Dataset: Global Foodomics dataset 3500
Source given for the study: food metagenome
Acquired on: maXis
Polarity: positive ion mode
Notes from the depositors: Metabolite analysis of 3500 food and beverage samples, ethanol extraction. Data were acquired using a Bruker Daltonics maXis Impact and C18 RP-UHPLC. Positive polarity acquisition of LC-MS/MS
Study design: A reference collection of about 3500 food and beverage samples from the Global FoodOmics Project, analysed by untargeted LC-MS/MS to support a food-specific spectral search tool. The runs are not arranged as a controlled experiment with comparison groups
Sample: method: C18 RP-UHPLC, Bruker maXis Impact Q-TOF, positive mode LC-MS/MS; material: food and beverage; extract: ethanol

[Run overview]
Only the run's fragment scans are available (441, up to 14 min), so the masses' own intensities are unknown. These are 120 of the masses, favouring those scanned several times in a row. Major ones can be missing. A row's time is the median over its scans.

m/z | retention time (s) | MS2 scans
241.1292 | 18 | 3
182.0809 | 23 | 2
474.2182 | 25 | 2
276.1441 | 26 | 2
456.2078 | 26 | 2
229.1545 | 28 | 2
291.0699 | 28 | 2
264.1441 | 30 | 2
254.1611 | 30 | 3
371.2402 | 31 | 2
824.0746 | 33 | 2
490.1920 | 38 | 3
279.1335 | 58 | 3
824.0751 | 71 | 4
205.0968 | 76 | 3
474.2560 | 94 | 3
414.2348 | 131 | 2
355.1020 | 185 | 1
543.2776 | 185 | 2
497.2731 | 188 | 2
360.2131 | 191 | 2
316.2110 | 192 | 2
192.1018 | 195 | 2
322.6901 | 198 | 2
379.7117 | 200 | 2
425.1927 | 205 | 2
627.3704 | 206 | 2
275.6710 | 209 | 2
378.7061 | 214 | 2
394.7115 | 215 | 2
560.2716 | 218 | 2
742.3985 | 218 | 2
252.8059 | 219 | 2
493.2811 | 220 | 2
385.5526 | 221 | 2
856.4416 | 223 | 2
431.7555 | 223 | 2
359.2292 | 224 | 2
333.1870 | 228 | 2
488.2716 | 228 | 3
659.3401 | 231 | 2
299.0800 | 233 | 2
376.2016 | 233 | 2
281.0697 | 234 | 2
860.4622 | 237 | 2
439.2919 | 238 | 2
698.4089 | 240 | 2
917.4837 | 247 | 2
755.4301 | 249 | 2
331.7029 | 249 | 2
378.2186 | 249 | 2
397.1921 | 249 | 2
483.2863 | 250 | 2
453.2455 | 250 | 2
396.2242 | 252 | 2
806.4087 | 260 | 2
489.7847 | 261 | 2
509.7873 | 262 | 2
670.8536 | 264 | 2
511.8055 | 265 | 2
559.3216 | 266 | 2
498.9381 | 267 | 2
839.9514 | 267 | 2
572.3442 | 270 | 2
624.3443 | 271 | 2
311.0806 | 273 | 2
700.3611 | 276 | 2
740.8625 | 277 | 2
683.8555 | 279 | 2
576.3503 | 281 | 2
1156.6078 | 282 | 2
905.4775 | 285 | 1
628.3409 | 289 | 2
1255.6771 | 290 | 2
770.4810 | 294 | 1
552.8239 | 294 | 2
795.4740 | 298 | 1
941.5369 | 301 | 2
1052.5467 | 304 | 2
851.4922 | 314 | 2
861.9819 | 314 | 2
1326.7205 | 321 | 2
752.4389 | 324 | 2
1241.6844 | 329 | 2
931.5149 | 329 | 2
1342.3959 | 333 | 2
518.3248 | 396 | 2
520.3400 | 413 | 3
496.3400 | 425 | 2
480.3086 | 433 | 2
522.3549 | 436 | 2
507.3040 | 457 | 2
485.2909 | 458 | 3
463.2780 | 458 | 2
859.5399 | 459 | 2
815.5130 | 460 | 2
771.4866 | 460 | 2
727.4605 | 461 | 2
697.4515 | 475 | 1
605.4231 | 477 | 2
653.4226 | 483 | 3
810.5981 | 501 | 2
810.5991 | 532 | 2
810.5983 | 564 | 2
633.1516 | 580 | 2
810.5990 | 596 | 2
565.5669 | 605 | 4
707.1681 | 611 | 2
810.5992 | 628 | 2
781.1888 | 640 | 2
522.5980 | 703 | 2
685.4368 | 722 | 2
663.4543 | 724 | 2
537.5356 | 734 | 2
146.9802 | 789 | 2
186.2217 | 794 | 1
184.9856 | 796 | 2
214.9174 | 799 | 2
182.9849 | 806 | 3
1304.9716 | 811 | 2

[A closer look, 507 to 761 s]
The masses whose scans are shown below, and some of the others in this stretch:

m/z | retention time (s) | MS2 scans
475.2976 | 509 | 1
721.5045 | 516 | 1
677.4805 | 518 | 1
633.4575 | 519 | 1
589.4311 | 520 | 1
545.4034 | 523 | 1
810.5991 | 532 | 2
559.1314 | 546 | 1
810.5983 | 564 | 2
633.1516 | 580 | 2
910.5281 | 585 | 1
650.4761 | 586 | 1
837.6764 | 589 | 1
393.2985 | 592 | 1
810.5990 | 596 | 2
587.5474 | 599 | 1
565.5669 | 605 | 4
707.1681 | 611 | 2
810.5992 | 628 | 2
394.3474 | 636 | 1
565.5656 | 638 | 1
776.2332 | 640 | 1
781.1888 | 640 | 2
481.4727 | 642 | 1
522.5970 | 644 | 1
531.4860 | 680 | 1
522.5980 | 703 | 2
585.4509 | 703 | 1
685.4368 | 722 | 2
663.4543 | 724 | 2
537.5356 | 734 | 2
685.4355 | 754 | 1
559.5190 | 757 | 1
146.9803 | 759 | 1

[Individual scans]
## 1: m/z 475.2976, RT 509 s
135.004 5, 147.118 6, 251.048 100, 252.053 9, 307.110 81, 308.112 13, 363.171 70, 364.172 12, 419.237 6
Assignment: C28H44O4P+; most likely C28H43O4P as [M+H]+. No structure assigned. Confidence 0.90.
Peaks: 307.110: C16H20O4P+ (C12H24 lost) | 363.171: C20H28O4P+ (C8H16 lost)

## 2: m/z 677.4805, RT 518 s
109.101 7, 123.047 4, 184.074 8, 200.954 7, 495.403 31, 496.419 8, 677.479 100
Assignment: Tentative composition C34H70NaO11+. Another ion of the same compound would help confirm this. Confidence 0.51.
Peaks: 109.101: C8H13+ | 495.403: C28H56NaO5+ (C6H14O6 lost) | 677.479: C34H70NaO11+ (precursor)

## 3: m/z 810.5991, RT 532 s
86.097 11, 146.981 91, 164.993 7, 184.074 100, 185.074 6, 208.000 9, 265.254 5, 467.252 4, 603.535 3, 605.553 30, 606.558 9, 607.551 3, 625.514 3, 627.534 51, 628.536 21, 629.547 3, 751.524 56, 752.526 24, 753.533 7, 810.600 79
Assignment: The ion is C44H86NNaO8P+. This scan alone may not settle the call. Confidence 0.93.
Peaks: 86.097: C5H12N+ | 146.981: C2H5NaO4P+ | 265.254: C18H33O+ | 751.524: C41H77NaO8P+ (C3H9N lost) | 810.600: C44H86NNaO8P+ (precursor)

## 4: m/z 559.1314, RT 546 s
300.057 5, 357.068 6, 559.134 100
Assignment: Likely siloxane background ion. This scan alone may not settle the call. Confidence 0.90.

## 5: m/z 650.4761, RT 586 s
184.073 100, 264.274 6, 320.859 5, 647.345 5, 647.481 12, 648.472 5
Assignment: Lipid: PC 26:0 (C34H68NO8P, [M+H]+). Only the total of carbons and double bonds is known.
Peaks: 184.073: C5H15NO4P+

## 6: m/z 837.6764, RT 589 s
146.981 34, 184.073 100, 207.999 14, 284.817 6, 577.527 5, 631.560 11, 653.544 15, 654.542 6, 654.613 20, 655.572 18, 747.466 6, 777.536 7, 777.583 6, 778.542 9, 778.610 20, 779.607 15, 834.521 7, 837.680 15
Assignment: Tentative composition C47H95N2NaO6P+. Confidence 0.74.
Peaks: 146.981: C2H5NaO4P+ | 207.999: C3H8NNaO6P+ | 778.610: C44H86NNaO6P+ (C3H9N lost) | 837.680: C47H95N2NaO6P+ (precursor)

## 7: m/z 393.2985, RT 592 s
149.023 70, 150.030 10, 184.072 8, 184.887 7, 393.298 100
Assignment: Tentative composition C22H42NaO4+. This scan alone may not settle the call.

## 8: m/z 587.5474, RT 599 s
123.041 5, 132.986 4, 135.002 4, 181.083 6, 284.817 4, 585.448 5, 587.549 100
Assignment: The ion is C36H72N2NaO2+. Another ion of the same compound would help confirm this.

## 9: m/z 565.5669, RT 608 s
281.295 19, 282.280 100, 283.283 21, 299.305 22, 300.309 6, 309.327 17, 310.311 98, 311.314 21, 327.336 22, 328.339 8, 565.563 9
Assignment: Tentatively N-[2-(hexadecanoylamino)ethyl]octadecanamide, CCCCCCCCCCCCCCCCCC(=O)NCCNC(=O)CCCCCCCCCCCCCCC or a related isomer (C36H72N2O2, [M+H]+). Confidence 0.52. Likely class: Fatty Acyls.
Peaks: 281.295: C18H37N2+ | 282.280: C18H36NO+ | 299.305: C18H39N2O+ | 309.327: C20H41N2+ | 310.311: C20H40NO+ | 327.336: C20H43N2O+ | 565.563: C36H73N2O2+ (precursor)
Structure candidates for C36H72N2O2 [M+H]+, most likely first: N-[2-(hexadecanoylamino)ethyl]octadecanamide, CCCCCCCCCCCCCCCCCC(=O)NCCNC(=O)CCCCCCCCCCCCCCC 0.43 | other 0.57

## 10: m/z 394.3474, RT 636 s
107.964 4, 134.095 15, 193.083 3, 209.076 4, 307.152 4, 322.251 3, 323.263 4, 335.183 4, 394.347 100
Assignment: [M+H]+ of C28H43N, probably DODPA, CC(C)(C)CC(C)(C)c1ccc(Nc2ccc(C(C)(C)CC(C)(C)C)cc2)cc1.

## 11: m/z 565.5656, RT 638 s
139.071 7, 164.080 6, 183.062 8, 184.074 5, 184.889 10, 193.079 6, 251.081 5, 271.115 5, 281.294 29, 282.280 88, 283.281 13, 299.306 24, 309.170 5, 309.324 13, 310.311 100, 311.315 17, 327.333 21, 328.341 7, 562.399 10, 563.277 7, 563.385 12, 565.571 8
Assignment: Tentative composition C36H73N2O2+. The call may need more than this one scan. Confidence 0.82.
Peaks: 281.294: C18H37N2+ | 299.306: C18H39N2O+ | 309.324: C20H41N2+ | 310.311: C20H40NO+ | 565.571: C36H73N2O2+ (precursor)
Structure candidates for C36H72N2O2 [M+H]+, most likely first: N-[2-(hexadecanoylamino)ethyl]octadecanamide, CCCCCCCCCCCCCCCCCC(=O)NCCNC(=O)CCCCCCCCCCCCCCC 0.11 | CCCCCCCCCCCCCCCC(=O)NCCN(CC)C(=O)CCCCCCCCCCCCCCC (in silico) 0.05 | other 0.84

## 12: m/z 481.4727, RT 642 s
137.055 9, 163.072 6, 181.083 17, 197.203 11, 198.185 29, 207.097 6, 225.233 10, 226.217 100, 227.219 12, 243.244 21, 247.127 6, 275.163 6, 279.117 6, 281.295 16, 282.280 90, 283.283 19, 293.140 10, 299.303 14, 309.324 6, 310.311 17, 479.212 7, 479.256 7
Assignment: Ranked ion formulas (unconfirmed): C30H61N2O2+, score 0.63. The first would be C30H60N2O2 as [M+H]+. Under C30H61N2O2+: assigned ions: 310.311 C20H40NO+, 299.303 C18H39N2O+, 282.280 C18H36NO+, 281.295 C18H37N2+, 226.217 C14H28NO+, 225.233 C14H29N2+, 198.185 C12H24NO+. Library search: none.

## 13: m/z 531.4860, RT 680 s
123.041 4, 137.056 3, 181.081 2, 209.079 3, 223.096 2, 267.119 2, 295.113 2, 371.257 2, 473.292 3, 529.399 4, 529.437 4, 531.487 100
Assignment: The ion is C32H64N2NaO2+. Another ion of the same compound would help confirm this.

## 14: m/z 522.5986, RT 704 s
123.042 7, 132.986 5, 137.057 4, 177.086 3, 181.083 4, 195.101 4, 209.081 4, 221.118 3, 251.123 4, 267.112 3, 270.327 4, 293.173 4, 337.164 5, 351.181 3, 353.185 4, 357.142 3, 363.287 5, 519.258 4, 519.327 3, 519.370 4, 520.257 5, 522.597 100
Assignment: Tentative composition C36H76N+. This scan alone may not settle the call.

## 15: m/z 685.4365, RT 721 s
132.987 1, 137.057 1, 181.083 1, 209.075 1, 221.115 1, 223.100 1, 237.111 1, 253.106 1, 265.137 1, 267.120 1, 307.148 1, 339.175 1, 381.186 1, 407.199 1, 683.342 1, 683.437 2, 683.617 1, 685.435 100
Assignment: The ion is C42H63NaO4P+. Another ion of the same compound would help confirm this.

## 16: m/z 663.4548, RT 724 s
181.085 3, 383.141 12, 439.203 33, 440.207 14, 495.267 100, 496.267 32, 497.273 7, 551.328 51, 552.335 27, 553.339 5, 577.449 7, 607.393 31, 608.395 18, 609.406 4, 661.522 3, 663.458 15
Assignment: Putatively Tris(2,4-di-tert-butylphenyl)phosphate (C42H63O4P, [M+H]+): CC(C)(C)c1ccc(OP(=O)(Oc2ccc(C(C)(C)C)cc2C(C)(C)C)Oc2ccc(C(C)(C)C)cc2C(C)(C)C)c(C(C)(C)C)c1.
Peaks: 383.141: C22H24O4P+ | 439.203: C26H32O4P+ | 495.267: C30H40O4P+ (C12H24 lost) | 551.328: C34H48O4P+ (C8H16 lost) | 552.335: C34H49O4P+• | 607.393: C38H56O4P+ (C4H8 lost) | 608.395: C38H57O4P+• | 663.458: C42H64O4P+ (precursor)

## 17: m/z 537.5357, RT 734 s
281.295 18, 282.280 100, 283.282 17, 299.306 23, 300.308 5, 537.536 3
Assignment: Tentatively N-[2-(hexadecanoylamino)ethyl]hexadecanamide, CCCCCCCCCCCCCCCC(=O)NCCNC(=O)CCCCCCCCCCCCCCC or a related isomer (C34H68N2O2, [M+H]+). Confidence 0.68.
Peaks: 281.295: C18H37N2+ | 282.280: C18H36NO+ | 299.306: C18H39N2O+ | 537.536: C34H69N2O2+ (precursor)

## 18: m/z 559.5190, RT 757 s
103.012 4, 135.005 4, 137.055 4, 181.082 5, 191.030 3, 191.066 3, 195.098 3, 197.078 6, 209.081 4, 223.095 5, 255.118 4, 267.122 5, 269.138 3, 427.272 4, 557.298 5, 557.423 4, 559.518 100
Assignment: Likely inorganic or metal-containing ion. This scan alone may not settle the call. Confidence 0.56.

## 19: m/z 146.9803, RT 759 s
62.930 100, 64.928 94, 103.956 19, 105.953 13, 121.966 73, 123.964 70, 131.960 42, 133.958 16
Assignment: Likely inorganic or metal-containing ion. Confidence 0.80.

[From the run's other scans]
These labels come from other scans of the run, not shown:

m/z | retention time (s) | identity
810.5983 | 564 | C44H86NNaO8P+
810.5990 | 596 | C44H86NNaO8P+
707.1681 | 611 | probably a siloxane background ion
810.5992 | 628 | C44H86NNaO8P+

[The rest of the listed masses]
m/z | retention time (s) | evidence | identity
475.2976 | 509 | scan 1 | probably C28H43O4P [M+H]+
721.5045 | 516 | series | probably a PEG-type polymer or detergent, in a series 44.026 Da apart in neutral mass
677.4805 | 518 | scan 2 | tentatively C34H70NaO11+, in a PEG-type series, so probably a contaminant
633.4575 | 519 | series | probably a PEG-type polymer or detergent, in a series 44.026 Da apart in neutral mass
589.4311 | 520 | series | probably a PEG-type polymer or detergent, in a series 44.026 Da apart in neutral mass
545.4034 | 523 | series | probably a PEG-type polymer or detergent, in a series 44.026 Da apart in neutral mass
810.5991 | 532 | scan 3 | probably C44H86NNaO8P+
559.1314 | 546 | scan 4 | probably a siloxane background ion
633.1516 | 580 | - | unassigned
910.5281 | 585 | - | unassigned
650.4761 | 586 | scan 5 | PC 26:0, C34H68NO8P [M+H]+
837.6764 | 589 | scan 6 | tentatively C47H95N2NaO6P+
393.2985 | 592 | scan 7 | tentatively C22H42NaO4+
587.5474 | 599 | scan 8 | probably C36H72N2NaO2+
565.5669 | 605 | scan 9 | tentatively N-[2-(hexadecanoylamino)ethyl]octadecanamide or an isomer, C36H72N2O2 [M+H]+, usually a lab contaminant
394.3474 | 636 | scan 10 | likely DODPA, C28H43N [M+H]+, usually a lab contaminant
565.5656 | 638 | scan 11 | tentatively C36H73N2O2+
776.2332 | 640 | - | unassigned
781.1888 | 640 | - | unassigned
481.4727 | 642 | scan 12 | unassigned
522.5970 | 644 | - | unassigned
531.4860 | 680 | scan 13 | probably C32H64N2NaO2+
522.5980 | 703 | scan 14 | tentatively C36H76N+
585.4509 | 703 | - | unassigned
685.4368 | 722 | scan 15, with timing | probably [M+Na]+ of the molecule that gives 663.4543 (putatively Tris(2,4-di-tert-butylphenyl)phosphate), usually a lab contaminant
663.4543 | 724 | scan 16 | putatively Tris(2,4-di-tert-butylphenyl)phosphate, C42H63O4P [M+H]+, usually a lab contaminant
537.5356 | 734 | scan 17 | tentatively N-[2-(hexadecanoylamino)ethyl]hexadecanamide or an isomer, C34H68N2O2 [M+H]+, usually a lab contaminant
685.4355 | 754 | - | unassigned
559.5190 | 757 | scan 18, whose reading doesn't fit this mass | unassigned
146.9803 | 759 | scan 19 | probably an inorganic or metal-containing ion

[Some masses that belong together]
- At 724 s, 2 masses probably come from one molecule, putatively Tris(2,4-di-tert-butylphenyl)phosphate (C42H63O4P), usually a lab contaminant: 663.4543 [M+H]+ and 685.4368 [M+Na]+.